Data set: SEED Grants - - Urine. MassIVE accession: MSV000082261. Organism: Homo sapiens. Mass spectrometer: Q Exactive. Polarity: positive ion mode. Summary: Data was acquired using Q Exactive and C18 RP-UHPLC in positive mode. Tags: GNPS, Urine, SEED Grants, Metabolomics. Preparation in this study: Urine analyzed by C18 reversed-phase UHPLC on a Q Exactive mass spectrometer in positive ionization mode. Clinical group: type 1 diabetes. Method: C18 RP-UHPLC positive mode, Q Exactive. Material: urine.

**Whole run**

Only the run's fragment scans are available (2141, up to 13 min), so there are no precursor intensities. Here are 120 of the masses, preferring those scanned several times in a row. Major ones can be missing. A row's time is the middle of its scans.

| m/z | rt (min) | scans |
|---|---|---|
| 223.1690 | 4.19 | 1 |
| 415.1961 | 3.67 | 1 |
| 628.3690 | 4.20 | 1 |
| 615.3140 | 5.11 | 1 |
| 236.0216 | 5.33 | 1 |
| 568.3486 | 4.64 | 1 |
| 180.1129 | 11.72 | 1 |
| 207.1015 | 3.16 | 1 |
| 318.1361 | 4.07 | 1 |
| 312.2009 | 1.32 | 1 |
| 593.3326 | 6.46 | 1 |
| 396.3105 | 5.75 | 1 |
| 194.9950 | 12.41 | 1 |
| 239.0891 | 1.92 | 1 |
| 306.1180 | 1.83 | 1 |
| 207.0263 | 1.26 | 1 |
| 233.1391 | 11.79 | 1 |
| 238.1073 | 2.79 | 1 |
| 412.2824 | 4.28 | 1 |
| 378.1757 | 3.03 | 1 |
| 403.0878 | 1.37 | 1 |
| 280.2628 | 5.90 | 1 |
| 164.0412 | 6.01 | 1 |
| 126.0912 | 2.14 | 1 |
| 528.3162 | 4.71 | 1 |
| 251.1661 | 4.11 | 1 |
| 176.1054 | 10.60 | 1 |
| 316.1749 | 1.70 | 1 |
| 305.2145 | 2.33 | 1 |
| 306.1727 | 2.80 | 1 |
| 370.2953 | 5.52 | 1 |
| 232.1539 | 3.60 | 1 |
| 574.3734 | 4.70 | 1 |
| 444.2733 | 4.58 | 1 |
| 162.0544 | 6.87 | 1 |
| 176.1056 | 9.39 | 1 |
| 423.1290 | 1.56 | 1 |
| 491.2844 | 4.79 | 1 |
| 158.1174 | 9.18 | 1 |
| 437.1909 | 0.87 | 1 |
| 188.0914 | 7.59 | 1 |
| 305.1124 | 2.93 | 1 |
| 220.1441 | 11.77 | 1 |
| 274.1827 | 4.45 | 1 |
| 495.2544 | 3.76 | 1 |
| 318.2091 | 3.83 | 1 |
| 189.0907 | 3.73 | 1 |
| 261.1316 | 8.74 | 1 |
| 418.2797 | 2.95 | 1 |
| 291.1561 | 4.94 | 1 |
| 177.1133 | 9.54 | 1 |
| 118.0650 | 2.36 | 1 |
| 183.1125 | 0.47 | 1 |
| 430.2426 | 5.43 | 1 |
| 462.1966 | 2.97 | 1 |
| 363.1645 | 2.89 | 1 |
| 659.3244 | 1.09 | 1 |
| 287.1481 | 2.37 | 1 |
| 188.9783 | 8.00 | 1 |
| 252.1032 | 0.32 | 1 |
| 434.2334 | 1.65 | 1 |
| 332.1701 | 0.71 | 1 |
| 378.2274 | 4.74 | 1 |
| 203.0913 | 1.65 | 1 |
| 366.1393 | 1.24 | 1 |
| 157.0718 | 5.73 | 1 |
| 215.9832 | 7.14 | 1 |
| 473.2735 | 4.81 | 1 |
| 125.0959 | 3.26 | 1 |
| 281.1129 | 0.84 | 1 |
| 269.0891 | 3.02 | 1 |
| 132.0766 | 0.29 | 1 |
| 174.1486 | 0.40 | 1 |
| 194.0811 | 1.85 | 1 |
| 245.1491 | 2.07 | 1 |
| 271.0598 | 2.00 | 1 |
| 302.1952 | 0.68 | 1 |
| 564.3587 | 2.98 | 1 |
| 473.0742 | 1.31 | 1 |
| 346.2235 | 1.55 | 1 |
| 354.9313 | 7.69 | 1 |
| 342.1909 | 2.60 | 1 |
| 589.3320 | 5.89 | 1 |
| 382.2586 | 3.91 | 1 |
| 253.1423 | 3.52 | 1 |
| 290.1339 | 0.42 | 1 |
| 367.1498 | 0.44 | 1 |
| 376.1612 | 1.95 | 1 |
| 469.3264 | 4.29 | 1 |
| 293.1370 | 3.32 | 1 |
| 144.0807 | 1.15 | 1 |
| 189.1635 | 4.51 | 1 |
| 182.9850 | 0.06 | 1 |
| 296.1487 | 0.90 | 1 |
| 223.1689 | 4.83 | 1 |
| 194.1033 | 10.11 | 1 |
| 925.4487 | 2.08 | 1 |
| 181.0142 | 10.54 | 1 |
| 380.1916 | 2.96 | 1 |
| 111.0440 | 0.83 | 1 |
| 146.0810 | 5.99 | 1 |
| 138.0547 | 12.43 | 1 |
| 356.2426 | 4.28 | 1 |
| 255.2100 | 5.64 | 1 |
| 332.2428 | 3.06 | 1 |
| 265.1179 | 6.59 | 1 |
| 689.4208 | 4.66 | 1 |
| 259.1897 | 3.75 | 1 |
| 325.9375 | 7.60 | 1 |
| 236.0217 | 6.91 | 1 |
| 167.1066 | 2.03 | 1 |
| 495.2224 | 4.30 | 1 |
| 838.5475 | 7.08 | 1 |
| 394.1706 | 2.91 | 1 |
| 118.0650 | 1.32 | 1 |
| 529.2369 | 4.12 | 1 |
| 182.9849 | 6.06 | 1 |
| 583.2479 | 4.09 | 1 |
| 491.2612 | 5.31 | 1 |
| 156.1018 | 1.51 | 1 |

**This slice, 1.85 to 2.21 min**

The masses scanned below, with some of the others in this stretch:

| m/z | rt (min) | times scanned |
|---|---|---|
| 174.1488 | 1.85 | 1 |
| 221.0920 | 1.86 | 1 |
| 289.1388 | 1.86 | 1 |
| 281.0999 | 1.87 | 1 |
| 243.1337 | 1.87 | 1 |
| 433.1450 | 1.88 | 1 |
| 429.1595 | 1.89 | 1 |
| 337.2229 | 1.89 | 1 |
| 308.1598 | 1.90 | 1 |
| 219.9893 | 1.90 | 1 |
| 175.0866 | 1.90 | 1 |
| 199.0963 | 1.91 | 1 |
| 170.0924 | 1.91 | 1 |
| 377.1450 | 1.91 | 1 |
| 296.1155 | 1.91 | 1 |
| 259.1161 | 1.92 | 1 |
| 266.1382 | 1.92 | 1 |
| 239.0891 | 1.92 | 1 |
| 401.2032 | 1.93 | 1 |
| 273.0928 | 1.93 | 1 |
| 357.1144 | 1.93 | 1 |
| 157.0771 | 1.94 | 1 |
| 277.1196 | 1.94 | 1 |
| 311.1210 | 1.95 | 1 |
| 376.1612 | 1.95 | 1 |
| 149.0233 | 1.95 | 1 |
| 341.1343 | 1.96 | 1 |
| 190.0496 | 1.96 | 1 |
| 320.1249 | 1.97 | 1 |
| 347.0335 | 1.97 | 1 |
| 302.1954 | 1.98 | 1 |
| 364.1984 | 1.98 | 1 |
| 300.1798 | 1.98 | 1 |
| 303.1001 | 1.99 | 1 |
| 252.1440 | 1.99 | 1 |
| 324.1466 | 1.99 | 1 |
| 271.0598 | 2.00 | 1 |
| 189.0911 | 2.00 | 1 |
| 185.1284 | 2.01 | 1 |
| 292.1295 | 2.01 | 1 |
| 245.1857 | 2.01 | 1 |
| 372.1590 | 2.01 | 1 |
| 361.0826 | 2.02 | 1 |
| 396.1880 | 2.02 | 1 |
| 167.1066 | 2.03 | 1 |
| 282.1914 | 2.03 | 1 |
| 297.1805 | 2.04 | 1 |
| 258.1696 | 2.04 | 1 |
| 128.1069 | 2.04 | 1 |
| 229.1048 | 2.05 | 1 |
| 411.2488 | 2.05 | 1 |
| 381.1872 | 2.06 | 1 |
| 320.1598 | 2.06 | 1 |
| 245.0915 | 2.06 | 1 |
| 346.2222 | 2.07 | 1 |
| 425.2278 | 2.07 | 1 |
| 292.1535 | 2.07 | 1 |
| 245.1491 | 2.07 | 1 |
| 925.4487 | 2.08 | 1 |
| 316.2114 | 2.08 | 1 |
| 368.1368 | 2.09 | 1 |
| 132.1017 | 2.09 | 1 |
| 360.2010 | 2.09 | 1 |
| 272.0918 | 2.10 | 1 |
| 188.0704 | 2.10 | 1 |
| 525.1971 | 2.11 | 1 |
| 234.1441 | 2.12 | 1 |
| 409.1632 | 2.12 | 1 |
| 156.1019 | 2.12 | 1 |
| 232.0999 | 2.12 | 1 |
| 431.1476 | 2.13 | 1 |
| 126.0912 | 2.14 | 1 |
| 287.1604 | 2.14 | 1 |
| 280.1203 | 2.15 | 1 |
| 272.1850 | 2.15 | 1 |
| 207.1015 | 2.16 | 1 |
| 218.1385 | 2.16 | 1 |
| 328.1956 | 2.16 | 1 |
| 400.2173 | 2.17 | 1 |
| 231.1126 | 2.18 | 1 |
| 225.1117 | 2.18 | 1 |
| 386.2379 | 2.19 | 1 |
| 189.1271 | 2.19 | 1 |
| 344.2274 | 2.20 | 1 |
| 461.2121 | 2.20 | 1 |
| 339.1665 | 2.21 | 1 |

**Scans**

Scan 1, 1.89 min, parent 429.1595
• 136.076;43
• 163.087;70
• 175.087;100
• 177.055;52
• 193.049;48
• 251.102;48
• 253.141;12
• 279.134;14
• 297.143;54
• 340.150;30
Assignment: Small ions: 136.076 C8H10NO+. Possible markers: 136.076 (tyrosine immonium). Formula: undetermined. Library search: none.

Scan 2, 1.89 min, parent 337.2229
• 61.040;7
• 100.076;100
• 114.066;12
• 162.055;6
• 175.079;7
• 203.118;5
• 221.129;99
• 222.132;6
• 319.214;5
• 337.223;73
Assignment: Best ion formula, uncertain: C17H29N4O3+. (p = 0.83).
Fragment ions: m/z 337.223 C17H29N4O3+ (precursor) | m/z 221.129 C12H17N2O2+ | m/z 203.118 C12H15N2O+ | m/z 162.055 C9H8NO2+ | m/z 114.066 C4H8N3O+ | m/z 100.076 C5H10NO+

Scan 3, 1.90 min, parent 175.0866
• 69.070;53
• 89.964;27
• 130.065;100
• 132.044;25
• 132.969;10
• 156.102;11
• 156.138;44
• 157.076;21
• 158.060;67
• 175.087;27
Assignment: The ion is C10H11N2O+. May be an in-source fragment. (p = 0.96).
Fragment ions: m/z 175.087 C10H11N2O+ (precursor) | m/z 158.060 C10H8NO+ | m/z 157.076 C10H9N2+ | m/z 132.044 C8H6NO+ | m/z 130.065 C9H8N+

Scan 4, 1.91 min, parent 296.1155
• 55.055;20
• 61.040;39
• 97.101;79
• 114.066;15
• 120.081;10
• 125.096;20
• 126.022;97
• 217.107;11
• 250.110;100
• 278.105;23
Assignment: C11H22NO6S+; most likely C11H21NO6S as [M+H]+. No structure assigned. (p = 0.81).
Structure candidates for C11H21NO6S [M+H]+, most likely first: azelaoyltaurine, O=C(O)CCCCCCCC(=O)NCCS(=O)(=O)O: 17% | CCCCCC(CC(=O)O)C(=O)NCCS(=O)(=O)O (in silico): 8% | other: 75%
Fragment ions: m/z 278.105 C11H20NO5S+ | m/z 250.110 C10H20NO4S+ | m/z 217.107 C10H17O5+ | m/z 126.022 C2H8NO3S+ | m/z 125.096 C8H13O+ | m/z 120.081 C8H10N+ | m/z 97.101 C7H13+ | m/z 55.055 C4H7+

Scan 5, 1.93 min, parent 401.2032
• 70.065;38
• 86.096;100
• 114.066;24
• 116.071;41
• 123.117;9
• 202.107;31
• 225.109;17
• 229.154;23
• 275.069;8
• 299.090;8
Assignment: C17H29N4O7+; most likely C17H28N4O7 as [M+H]+. No structure assigned. (p = 0.98).
Fragment ions: m/z 229.154 C11H21N2O3+ | m/z 225.109 C7H17N2O6+ | m/z 202.107 C9H16NO4+ | m/z 123.117 C9H15+ | m/z 116.071 C5H10NO2+ | m/z 114.066 C4H8N3O+ | m/z 86.096 C5H12N+ | m/z 70.065 C4H8N+

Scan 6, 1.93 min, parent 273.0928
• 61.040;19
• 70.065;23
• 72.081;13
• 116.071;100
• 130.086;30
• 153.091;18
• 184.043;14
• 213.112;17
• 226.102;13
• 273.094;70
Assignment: Small ions: 72.081 C4H10N+, 70.065 C4H8N+. Possible markers: 70.065 (proline immonium). Formula: undetermined. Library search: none.

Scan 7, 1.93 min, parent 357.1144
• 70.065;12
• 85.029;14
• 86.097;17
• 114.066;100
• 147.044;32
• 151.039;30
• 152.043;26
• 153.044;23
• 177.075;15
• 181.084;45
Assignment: Precursor loses C6H8O6 to 181.084. Small ions: 114.066 C4H8N3O+, 86.097 C5H12N+, 85.029 C4H5O2+, 70.065 C4H8N+. Possible markers: 86.097 (leucine or isoleucine immonium). Formula candidates: C12H17N6O7+, score 0.31. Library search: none.

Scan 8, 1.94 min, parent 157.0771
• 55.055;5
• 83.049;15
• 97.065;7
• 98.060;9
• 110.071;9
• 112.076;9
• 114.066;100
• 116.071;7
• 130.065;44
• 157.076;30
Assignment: Precursor loses HCN to 130.065. Small ions: 130.065 C9H8N+, 55.055 C4H7+. Possible markers: 130.065 (indole methylene). Formula: undetermined. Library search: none.

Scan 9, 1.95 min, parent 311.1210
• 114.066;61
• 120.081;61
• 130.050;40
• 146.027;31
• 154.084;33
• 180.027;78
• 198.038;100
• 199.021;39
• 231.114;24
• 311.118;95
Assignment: Small ions: 130.050 C5H8NO3+, 120.081 C8H10N+, 114.066 C4H8N3O+. Possible markers: 120.081 (phenylalanine immonium). Formula: undetermined. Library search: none.

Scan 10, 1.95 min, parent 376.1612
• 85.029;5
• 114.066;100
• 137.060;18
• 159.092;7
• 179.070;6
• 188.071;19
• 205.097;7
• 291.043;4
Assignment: Best ion formula, uncertain: C16H26NO9+. A better scan would help confirm this.

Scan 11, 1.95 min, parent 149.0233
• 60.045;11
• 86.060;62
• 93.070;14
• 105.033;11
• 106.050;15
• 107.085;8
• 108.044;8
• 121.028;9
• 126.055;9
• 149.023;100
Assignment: Best ion formula, uncertain: C8H5O3+.

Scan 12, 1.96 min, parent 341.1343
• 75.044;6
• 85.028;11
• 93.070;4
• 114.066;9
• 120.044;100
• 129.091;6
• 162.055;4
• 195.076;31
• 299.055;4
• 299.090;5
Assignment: Best ion formula, uncertain: C15H21N2O7+. (p = 0.61).
Structure candidates for C15H20N2O7 [M+H]+, most likely first: CC1OC(Nc2ccccc2C(=O)NCC(=O)O)C(O)C(O)C1O (in silico): 15% | other: 85%
Fragment ions: m/z 195.076 C9H11N2O3+ | m/z 162.055 C9H8NO2+ | m/z 129.091 C7H13O2+ | m/z 120.044 C7H6NO+ | m/z 93.070 C7H9+ | m/z 85.028 C4H5O2+ | m/z 75.044 C3H7O2+

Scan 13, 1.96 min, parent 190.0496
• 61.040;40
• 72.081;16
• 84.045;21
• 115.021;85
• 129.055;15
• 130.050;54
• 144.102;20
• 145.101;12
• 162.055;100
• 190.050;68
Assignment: C10H8NO3+; most likely C10H7NO3 as [M+H]+. No structure assigned.

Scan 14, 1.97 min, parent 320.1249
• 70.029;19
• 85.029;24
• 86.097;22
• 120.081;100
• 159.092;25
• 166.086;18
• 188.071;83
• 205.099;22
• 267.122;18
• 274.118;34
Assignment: Tentatively aspartyltryptophan, NC(CC(=O)O)C(=O)NC(Cc1c[nH]c2ccccc12)C(=O)O or a related isomer (C15H17N3O5, [M+H]+). (p = 0.50). Class: Carboxylic acids and derivatives.
Structure candidates for C15H17N3O5 [M+H]+, most likely first: aspartyltryptophan, NC(CC(=O)O)C(=O)NC(Cc1c[nH]c2ccccc12)C(=O)O: 20% | other: 80%
Fragment ions: m/z 274.118 C14H16N3O3+ | m/z 267.122 C12H17N3O4+• | m/z 188.071 C11H10NO2+ | m/z 166.086 C9H12NO2+ | m/z 159.092 C10H11N2+ | m/z 120.081 C8H10N+ | m/z 86.097 C5H12N+ | m/z 85.029 C4H5O2+ | m/z 70.029 C3H4NO+

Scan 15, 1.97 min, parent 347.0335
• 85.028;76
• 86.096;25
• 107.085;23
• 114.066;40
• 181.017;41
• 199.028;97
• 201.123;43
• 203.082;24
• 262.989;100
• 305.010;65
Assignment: Small ions: 114.066 C4H8N3O+, 107.085 C8H11+, 86.096 C5H12N+, 85.028 C4H5O2+. Possible markers: 86.096 (leucine or isoleucine immonium). Formula: undetermined. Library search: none.

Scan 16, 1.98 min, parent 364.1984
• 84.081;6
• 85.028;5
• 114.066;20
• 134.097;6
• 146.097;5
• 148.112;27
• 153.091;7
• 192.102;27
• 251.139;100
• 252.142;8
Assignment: Small ions: 148.112 C10H14N+, 146.097 C10H12N+, 134.097 C9H12N+, 114.066 C4H8N3O+, 85.028 C4H5O2+, 84.081 C5H10N+. Formula: undetermined. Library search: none.

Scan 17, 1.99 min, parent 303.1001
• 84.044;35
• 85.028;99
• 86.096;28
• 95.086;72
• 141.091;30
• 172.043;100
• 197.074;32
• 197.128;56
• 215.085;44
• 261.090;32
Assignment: C12H19N2O5S+; most likely C12H18N2O5S as [M+H]+. No structure assigned. (p = 0.87).
Fragment ions: m/z 261.090 C10H17N2O4S+ | m/z 215.085 C9H15N2O2S+ | m/z 197.128 C10H17N2O2+ | m/z 197.074 C9H13N2OS+ | m/z 172.043 C7H10NO2S+ | m/z 141.091 C8H13O2+ | m/z 95.086 C7H11+ | m/z 86.096 C5H12N+ | m/z 85.028 C4H5O2+ | m/z 84.044 C4H6NO+

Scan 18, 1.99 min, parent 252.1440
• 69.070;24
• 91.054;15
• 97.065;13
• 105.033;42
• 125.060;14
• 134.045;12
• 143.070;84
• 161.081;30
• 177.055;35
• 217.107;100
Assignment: C10H22NO6+; most likely C10H18O6 as [M+NH4]+. No structure assigned. (p = 0.97). Class: Hydroxy acids and derivatives.
Structure candidates for C10H18O6 [M+NH4]+, most likely first: 7-(2,3-dihydroxypropoxy)-7-oxoheptanoic acid, O=C(O)CCCCCC(=O)OCC(O)CO (in silico): 7% | O=C(O)CCCCCC(=O)OC(CO)CO (in silico): 3% | other: 90%
Fragment ions: m/z 217.107 C10H17O5+ | m/z 161.081 C7H13O4+ | m/z 143.070 C7H11O3+ | m/z 125.060 C7H9O2+ | m/z 105.033 C7H5O+ | m/z 97.065 C6H9O+ | m/z 91.054 C7H7+ | m/z 69.070 C5H9+

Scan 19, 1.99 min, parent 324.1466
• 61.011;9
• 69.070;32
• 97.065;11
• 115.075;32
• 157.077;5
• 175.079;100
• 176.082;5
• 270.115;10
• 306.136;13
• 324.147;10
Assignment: Precursor loses H2O to 306.136. Small ions: 115.075 C6H11O2+, 97.065 C6H9O+, 69.070 C5H9+. Formula candidates: C13H26NO6S+, score 0.42. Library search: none.

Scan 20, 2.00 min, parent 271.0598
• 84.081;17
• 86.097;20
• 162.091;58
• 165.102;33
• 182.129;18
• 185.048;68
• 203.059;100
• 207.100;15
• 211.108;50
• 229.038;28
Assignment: Small ions: 86.097 C5H12N+, 84.081 C5H10N+. Possible markers: 86.097 (leucine or isoleucine immonium), 84.081 (lysine or pipecolate immonium). Formula: undetermined. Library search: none.

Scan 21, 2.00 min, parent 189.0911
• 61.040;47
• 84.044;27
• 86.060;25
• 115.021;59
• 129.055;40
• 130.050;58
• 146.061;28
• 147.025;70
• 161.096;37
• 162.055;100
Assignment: Precursor loses CO to 161.096. Formula: undetermined. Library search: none.

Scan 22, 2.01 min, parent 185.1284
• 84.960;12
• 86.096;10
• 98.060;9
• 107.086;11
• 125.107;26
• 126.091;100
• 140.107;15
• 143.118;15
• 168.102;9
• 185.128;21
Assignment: The ion is C9H17N2O2+. A better scan would help confirm this. (p = 0.97).
Fragment ions: m/z 185.128 C9H17N2O2+ (precursor) | m/z 168.102 C9H14NO2+ | m/z 143.118 C7H15N2O+ | m/z 140.107 C8H14NO+ | m/z 126.091 C7H12NO+ | m/z 125.107 C7H13N2+ | m/z 107.086 C8H11+ | m/z 98.060 C5H8NO+ | m/z 86.096 C5H12N+

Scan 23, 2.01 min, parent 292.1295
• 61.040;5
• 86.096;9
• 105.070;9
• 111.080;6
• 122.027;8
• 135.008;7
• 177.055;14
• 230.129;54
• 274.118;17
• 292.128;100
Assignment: Best ion formula, uncertain: C14H18N3O4+. (p = 0.59).
Fragment ions: m/z 292.128 C14H18N3O4+ (precursor) | m/z 274.118 C14H16N3O3+ | m/z 230.129 C13H16N3O+ | m/z 177.055 C10H9O3+ | m/z 111.080 C7H11O+ | m/z 105.070 C8H9+ | m/z 86.096 C5H12N+

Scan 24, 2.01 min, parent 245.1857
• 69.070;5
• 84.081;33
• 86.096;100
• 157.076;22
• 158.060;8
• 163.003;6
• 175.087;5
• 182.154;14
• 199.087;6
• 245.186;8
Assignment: Tentatively Leucylleucine, CC(C)CC(N)C(=O)NC(CC(C)C)C(=O)O or a related isomer (C12H24N2O3, [M+H]+). (p = 0.64). Class: Carboxylic acids and derivatives.
Structure candidates for C12H24N2O3 [M+H]+, most likely first: Leucylleucine, CC(C)CC(N)C(=O)NC(CC(C)C)C(=O)O: 11% | Isoleucylisoleucine, CCC(C)C(N)C(=O)NC(C(=O)O)C(C)CC: 6% | H-Leu-Ile-OH, CCC(C)C(NC(=O)C(N)CC(C)C)C(=O)O: 6% | H-Ile-Leu-OH, CCC(C)C(N)C(=O)NC(CC(C)C)C(=O)O: 3% | other: 74%
Fragment ions: m/z 245.186 C12H25N2O3+ (precursor) | m/z 182.154 C11H20NO+ | m/z 86.096 C5H12N+ | m/z 84.081 C5H10N+ | m/z 69.070 C5H9+

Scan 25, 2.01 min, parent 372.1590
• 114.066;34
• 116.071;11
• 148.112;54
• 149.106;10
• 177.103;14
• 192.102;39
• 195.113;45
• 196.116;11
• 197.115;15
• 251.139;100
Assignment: Small ions: 148.112 C10H14N+, 116.071 C5H10NO2+, 114.066 C4H8N3O+. Formula: undetermined. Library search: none.

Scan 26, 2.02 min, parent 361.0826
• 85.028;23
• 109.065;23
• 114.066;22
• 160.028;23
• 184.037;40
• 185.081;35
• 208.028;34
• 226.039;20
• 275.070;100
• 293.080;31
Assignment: Small ions: 114.066 C4H8N3O+, 109.065 C7H9O+, 85.028 C4H5O2+. Formula: undetermined. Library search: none.

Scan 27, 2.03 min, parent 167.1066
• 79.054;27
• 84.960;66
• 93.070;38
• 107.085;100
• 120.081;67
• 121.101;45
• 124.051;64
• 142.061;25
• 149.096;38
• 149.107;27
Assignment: Precursor loses H2O to 149.096, CH2O2 to 121.101, C2H4O2 to 107.085. Small ions: 149.096 C10H13O+, 124.051 C5H6N3O+, 121.101 C9H13+, 120.081 C8H10N+, 107.085 C8H11+, 93.070 C7H9+, 79.054 C6H7+. Possible markers: 120.081 (phenylalanine immonium). Formula: undetermined. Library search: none.

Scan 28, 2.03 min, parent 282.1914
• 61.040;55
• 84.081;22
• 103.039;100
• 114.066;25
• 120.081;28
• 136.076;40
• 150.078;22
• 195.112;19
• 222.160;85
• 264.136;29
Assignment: The ion is C12H28NO6+. A better scan would help confirm this.

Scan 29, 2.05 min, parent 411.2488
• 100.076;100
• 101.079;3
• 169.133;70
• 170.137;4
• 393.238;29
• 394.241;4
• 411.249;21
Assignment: Best ion formula, uncertain: C21H35N2O6+. (p = 0.53).
Fragment ions: m/z 411.249 C21H35N2O6+ (precursor) | m/z 393.238 C21H33N2O5+ | m/z 169.133 C9H17N2O+ | m/z 100.076 C5H10NO+

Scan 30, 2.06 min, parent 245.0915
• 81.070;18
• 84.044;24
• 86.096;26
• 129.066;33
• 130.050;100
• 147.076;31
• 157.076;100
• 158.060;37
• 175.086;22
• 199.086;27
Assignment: The ion is C13H13N2O3+. (p = 0.93).
Fragment ions: m/z 199.086 C12H11N2O+ | m/z 175.086 C10H11N2O+ | m/z 158.060 C10H8NO+ | m/z 157.076 C10H9N2+ | m/z 130.050 C5H8NO3+ | m/z 129.066 C5H9N2O2+ | m/z 84.044 C4H6NO+ | m/z 81.070 C6H9+

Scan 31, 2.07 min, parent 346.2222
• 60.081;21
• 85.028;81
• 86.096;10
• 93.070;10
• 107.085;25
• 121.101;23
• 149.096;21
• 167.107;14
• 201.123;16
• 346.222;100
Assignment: Level 3: CAR 10:1;O2 | C17H31NO6 | [M+H]+. Only the carbons, unsaturation and extra oxygens of the chain are known.
Fragment ions: m/z 346.222 C17H32NO6+ (precursor) | m/z 167.107 C10H15O2+ | m/z 149.096 C10H13O+ | m/z 121.101 C9H13+ | m/z 107.085 C8H11+ | m/z 93.070 C7H9+ | m/z 86.096 C5H12N+ | m/z 85.028 C4H5O2+ | m/z 60.081 C3H10N+

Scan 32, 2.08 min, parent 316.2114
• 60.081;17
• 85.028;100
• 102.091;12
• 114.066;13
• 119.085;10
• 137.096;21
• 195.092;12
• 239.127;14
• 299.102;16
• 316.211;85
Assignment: acylcarnitine; CAR 9:1;O; C16H29NO5; [M+H]+.
Fragment ions: m/z 316.211 C16H30NO5+ (precursor) | m/z 239.127 C13H19O4+ | m/z 137.096 C9H13O+ | m/z 119.085 C9H11+ | m/z 102.091 C5H12NO+ | m/z 85.028 C4H5O2+ | m/z 60.081 C3H10N+

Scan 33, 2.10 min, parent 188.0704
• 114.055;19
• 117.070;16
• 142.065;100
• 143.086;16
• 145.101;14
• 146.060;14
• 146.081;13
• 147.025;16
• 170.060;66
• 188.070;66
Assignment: The ion is C11H10NO2+. May be an in-source fragment. (p = 1.00).
Fragment ions: m/z 188.070 C11H10NO2+ (precursor) | m/z 170.060 C11H8NO+ | m/z 146.060 C9H8NO+ | m/z 142.065 C10H8N+ | m/z 117.070 C9H9+

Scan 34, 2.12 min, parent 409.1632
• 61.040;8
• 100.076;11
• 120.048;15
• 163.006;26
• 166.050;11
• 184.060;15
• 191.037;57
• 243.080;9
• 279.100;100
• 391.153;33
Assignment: C16H29N2O8S+; most likely C16H28N2O8S as [M+H]+. No structure assigned. (p = 0.95).
Fragment ions: m/z 391.153 C16H27N2O7S+ | m/z 279.100 C10H19N2O5S+ | m/z 243.080 C10H15N2O3S+ | m/z 191.037 C7H11O4S+ | m/z 184.060 C8H10NO4+ | m/z 166.050 C8H8NO3+ | m/z 163.006 C5H7O4S+ | m/z 120.048 C4H10NOS+ | m/z 100.076 C5H10NO+

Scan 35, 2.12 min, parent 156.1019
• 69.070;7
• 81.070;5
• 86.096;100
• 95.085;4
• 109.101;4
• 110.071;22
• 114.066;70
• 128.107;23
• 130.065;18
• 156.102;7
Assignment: The ion is C8H14NO2+. (p = 1.00).
Structure candidates, most likely first: N-Acetyl-allo-isoleucine, CCC(C)C(NC(C)=O)C(=O)O as [M+H-H2O]+: 12% | 4-butyl-2-methyl-4H-1,3-oxazol-5-one, CCCCC1N=C(C)OC1=O as [M+H]+: 7% | N-acetyl-l-leucine, CC(=O)NC(CC(C)C)C(=O)O as [M+H-H2O]+: 6% | 4-[(2S)-butan-2-yl]-2-methyl-4H-1,3-oxazol-5-one, CCC(C)C1N=C(C)OC1=O as [M+H]+: 5% | 2-methyl-4-(2-methylpropyl)-4H-1,3-oxazol-5-one, CC1=NC(CC(C)C)C(=O)O1 as [M+H]+: 4% | other: 66%
Fragment ions: m/z 156.102 C8H14NO2+ (precursor) | m/z 128.107 C7H14NO+ | m/z 95.085 C7H11+ | m/z 86.096 C5H12N+ | m/z 81.070 C6H9+ | m/z 69.070 C5H9+

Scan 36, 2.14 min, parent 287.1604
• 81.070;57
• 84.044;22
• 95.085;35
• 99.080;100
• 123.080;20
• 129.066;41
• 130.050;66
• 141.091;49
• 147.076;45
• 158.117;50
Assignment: C13H23N2O5+; most likely C13H22N2O5 as [M+H]+. No structure assigned. (p = 0.96).
Fragment ions: m/z 158.117 C8H16NO2+ | m/z 147.076 C5H11N2O3+ | m/z 141.091 C8H13O2+ | m/z 130.050 C5H8NO3+ | m/z 129.066 C5H9N2O2+ | m/z 123.080 C8H11O+ | m/z 99.080 C6H11O+ | m/z 95.085 C7H11+ | m/z 84.044 C4H6NO+ | m/z 81.070 C6H9+

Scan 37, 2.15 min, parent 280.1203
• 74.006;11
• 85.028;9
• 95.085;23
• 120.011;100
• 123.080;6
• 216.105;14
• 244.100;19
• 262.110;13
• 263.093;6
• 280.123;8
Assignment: C11H22NO5S+; most likely C11H21NO5S as [M+H]+. No structure assigned. (p = 0.99). Class: Carboxylic acids and derivatives.
Structure candidates for C11H21NO5S [M+H]+, most likely first: CCCCCC(O)C(SCC(N)C(=O)O)C(=O)O (in silico): 15% | other: 85%
Fragment ions: m/z 280.123 C11H22NO5S+ (precursor) | m/z 262.110 C11H20NO4S+ | m/z 244.100 C11H18NO3S+ | m/z 216.105 C10H18NO2S+ | m/z 123.080 C8H11O+ | m/z 120.011 C3H6NO2S+ | m/z 95.085 C7H11+ | m/z 85.028 C4H5O2+ | m/z 74.006 C2H4NS+

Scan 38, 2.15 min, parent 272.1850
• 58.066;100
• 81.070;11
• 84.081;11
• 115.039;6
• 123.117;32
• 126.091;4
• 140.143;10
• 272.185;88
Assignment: C14H26NO4+; most likely C14H25NO4 as [M+H]+. No structure assigned. (p = 0.97). Class: Fatty Acyls.
Structure candidates for C14H25NO4 [M+H]+, most likely first: COC(=O)CCC(=O)OC1CC(C)(C)NC(C)(C)C1: 25% | CC1(C)CC(OC(=O)CCCC(=O)O)CC(C)(C)N1: 23% | CC(CC(=O)OC1CC(C)(C)NC(C)(C)C1)C(=O)O: 4% | other: 48%
Fragment ions: m/z 272.185 C14H26NO4+ (precursor) | m/z 140.143 C9H18N+ | m/z 126.091 C7H12NO+ | m/z 123.117 C9H15+ | m/z 115.039 C5H7O3+ | m/z 84.081 C5H10N+ | m/z 81.070 C6H9+ | m/z 58.066 C3H8N+

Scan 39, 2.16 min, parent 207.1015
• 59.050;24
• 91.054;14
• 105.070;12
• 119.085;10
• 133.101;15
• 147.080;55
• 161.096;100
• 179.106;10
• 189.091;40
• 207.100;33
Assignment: The ion is C12H15O3+. (p = 1.00).
Fragment ions: m/z 207.100 C12H15O3+ (precursor) | m/z 189.091 C12H13O2+ | m/z 179.106 C11H15O2+ | m/z 161.096 C11H13O+ | m/z 147.080 C10H11O+ | m/z 133.101 C10H13+ | m/z 119.085 C9H11+ | m/z 105.070 C8H9+ | m/z 91.054 C7H7+ | m/z 59.050 C3H7O+

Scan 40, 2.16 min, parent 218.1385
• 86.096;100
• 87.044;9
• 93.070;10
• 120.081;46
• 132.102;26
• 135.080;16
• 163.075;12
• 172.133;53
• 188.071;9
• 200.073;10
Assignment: The ion is C10H20NO4+. (p = 1.00).
Fragment ions: m/z 172.133 C9H18NO2+ | m/z 135.080 C9H11O+ | m/z 132.102 C6H14NO2+ | m/z 120.081 C8H10N+ | m/z 93.070 C7H9+ | m/z 87.044 C4H7O2+ | m/z 86.096 C5H12N+

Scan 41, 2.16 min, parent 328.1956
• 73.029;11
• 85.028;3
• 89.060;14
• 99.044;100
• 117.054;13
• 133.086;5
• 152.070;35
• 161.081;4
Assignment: Best ion formula, uncertain: C13H30NO8+. (p = 0.68).
Fragment ions: m/z 152.070 C8H10NO2+ | m/z 133.086 C6H13O3+ | m/z 117.054 C5H9O3+ | m/z 99.044 C5H7O2+ | m/z 89.060 C4H9O2+ | m/z 73.029 C3H5O2+

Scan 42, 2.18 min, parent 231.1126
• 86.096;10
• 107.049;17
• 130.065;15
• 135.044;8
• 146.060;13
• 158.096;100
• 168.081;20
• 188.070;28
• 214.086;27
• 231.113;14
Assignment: [M+H]+ of C13H14N2O2. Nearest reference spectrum Tetrahydroharman-3-carboxylic acid, CC1NC(C(=O)O)Cc2c1[nH]c1ccccc21; the fit is partial, so an isomer is as likely.
Fragment ions: m/z 231.113 C13H15N2O2+ (precursor) | m/z 214.086 C13H12NO2+ | m/z 188.070 C11H10NO2+ | m/z 168.081 C12H10N+ | m/z 158.096 C11H12N+ | m/z 146.060 C9H8NO+ | m/z 130.065 C9H8N+

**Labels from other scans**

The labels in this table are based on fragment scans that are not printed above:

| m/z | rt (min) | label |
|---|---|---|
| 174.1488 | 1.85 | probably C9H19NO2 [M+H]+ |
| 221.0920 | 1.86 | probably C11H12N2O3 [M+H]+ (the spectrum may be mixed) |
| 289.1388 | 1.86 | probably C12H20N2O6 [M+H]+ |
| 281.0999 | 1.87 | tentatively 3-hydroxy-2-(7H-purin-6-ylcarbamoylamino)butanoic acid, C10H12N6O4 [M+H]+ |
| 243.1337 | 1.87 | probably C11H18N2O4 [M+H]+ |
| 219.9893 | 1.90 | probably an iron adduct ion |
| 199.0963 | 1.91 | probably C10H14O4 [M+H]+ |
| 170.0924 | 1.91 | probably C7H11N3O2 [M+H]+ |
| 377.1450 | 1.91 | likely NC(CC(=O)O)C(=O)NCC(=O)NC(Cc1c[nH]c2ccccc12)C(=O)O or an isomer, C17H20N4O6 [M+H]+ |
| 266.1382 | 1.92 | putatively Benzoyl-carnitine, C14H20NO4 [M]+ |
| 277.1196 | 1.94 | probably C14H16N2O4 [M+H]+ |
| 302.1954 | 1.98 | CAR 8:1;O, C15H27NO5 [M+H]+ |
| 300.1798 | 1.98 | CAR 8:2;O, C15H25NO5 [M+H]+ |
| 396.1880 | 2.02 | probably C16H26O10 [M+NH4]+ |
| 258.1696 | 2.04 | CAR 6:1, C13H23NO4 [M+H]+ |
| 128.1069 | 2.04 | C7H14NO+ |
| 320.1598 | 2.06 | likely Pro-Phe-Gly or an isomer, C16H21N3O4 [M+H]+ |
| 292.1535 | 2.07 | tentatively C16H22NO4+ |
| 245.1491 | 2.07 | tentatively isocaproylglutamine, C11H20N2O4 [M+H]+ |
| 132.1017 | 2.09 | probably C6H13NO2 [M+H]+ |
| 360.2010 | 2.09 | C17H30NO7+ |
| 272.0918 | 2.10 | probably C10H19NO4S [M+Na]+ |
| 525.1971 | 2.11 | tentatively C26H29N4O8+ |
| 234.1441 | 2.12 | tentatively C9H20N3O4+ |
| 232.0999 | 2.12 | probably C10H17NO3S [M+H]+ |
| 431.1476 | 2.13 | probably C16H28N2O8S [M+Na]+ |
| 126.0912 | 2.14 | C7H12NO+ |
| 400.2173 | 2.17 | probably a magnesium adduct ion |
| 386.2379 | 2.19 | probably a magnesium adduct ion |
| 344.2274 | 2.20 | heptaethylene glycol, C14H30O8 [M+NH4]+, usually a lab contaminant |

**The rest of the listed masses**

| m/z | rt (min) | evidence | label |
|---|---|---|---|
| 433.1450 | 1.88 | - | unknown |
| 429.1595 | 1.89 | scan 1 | unknown |
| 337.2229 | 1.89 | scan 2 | tentatively C17H29N4O3+ |
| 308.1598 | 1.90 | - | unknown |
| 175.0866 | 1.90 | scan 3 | C10H11N2O+ |
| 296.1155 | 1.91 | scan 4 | probably C11H21NO6S [M+H]+ |
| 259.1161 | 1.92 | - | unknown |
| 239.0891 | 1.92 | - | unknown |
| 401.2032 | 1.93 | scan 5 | probably C17H28N4O7 [M+H]+ |
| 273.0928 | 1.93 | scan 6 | unknown |
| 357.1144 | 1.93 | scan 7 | unknown |
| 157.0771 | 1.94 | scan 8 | unknown |
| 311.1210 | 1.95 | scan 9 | unknown |
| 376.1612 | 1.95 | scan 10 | tentatively C16H26NO9+ |
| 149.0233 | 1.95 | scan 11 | tentatively C8H5O3+ |
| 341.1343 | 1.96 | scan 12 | tentatively C15H21N2O7+ |
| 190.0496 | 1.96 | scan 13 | probably C10H7NO3 [M+H]+ |
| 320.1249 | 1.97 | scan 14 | tentatively aspartyltryptophan or an isomer, C15H17N3O5 [M+H]+ |
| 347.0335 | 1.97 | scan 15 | unknown |
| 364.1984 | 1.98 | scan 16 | unknown |
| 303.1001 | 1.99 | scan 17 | probably C12H18N2O5S [M+H]+ |
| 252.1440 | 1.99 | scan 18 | probably C10H18O6 [M+NH4]+ |
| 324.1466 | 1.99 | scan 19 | unknown |
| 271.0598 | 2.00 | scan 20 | unknown |
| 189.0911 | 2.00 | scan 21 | unknown |
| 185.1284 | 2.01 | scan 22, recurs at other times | probably C9H17N2O2+ (perhaps background, or a peak's tail) |
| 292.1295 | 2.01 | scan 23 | tentatively C14H18N3O4+ |
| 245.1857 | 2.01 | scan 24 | tentatively Leucylleucine or an isomer, C12H24N2O3 [M+H]+ |
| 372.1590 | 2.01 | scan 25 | unknown |
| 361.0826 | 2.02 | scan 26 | unknown |
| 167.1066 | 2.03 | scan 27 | unknown |
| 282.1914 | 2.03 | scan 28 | probably C12H28NO6+ |
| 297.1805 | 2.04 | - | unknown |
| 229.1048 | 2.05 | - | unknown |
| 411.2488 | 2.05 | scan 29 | tentatively C21H35N2O6+ |
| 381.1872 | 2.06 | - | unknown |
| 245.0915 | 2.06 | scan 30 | C13H13N2O3+ |
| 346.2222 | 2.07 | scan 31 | CAR 10:1;O2, C17H31NO6 [M+H]+ |
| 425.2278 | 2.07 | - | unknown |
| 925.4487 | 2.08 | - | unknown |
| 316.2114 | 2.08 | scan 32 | CAR 9:1;O, C16H29NO5 [M+H]+ |
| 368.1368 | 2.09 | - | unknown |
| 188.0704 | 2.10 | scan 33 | C11H10NO2+ |
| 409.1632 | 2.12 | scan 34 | probably C16H28N2O8S [M+H]+ |
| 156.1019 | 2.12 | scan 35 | C8H14NO2+ |
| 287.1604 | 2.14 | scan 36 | probably C13H22N2O5 [M+H]+ |
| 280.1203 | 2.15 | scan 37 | probably C11H21NO5S [M+H]+ |
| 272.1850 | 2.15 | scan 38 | probably C14H25NO4 [M+H]+ |
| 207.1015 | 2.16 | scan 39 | C12H15O3+ |
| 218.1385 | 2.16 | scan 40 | C10H20NO4+ |
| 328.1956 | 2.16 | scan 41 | tentatively C13H30NO8+ |
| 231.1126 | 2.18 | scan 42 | tentatively Tetrahydroharman-3-carboxylic acid or an isomer, C13H14N2O2 [M+H]+ |
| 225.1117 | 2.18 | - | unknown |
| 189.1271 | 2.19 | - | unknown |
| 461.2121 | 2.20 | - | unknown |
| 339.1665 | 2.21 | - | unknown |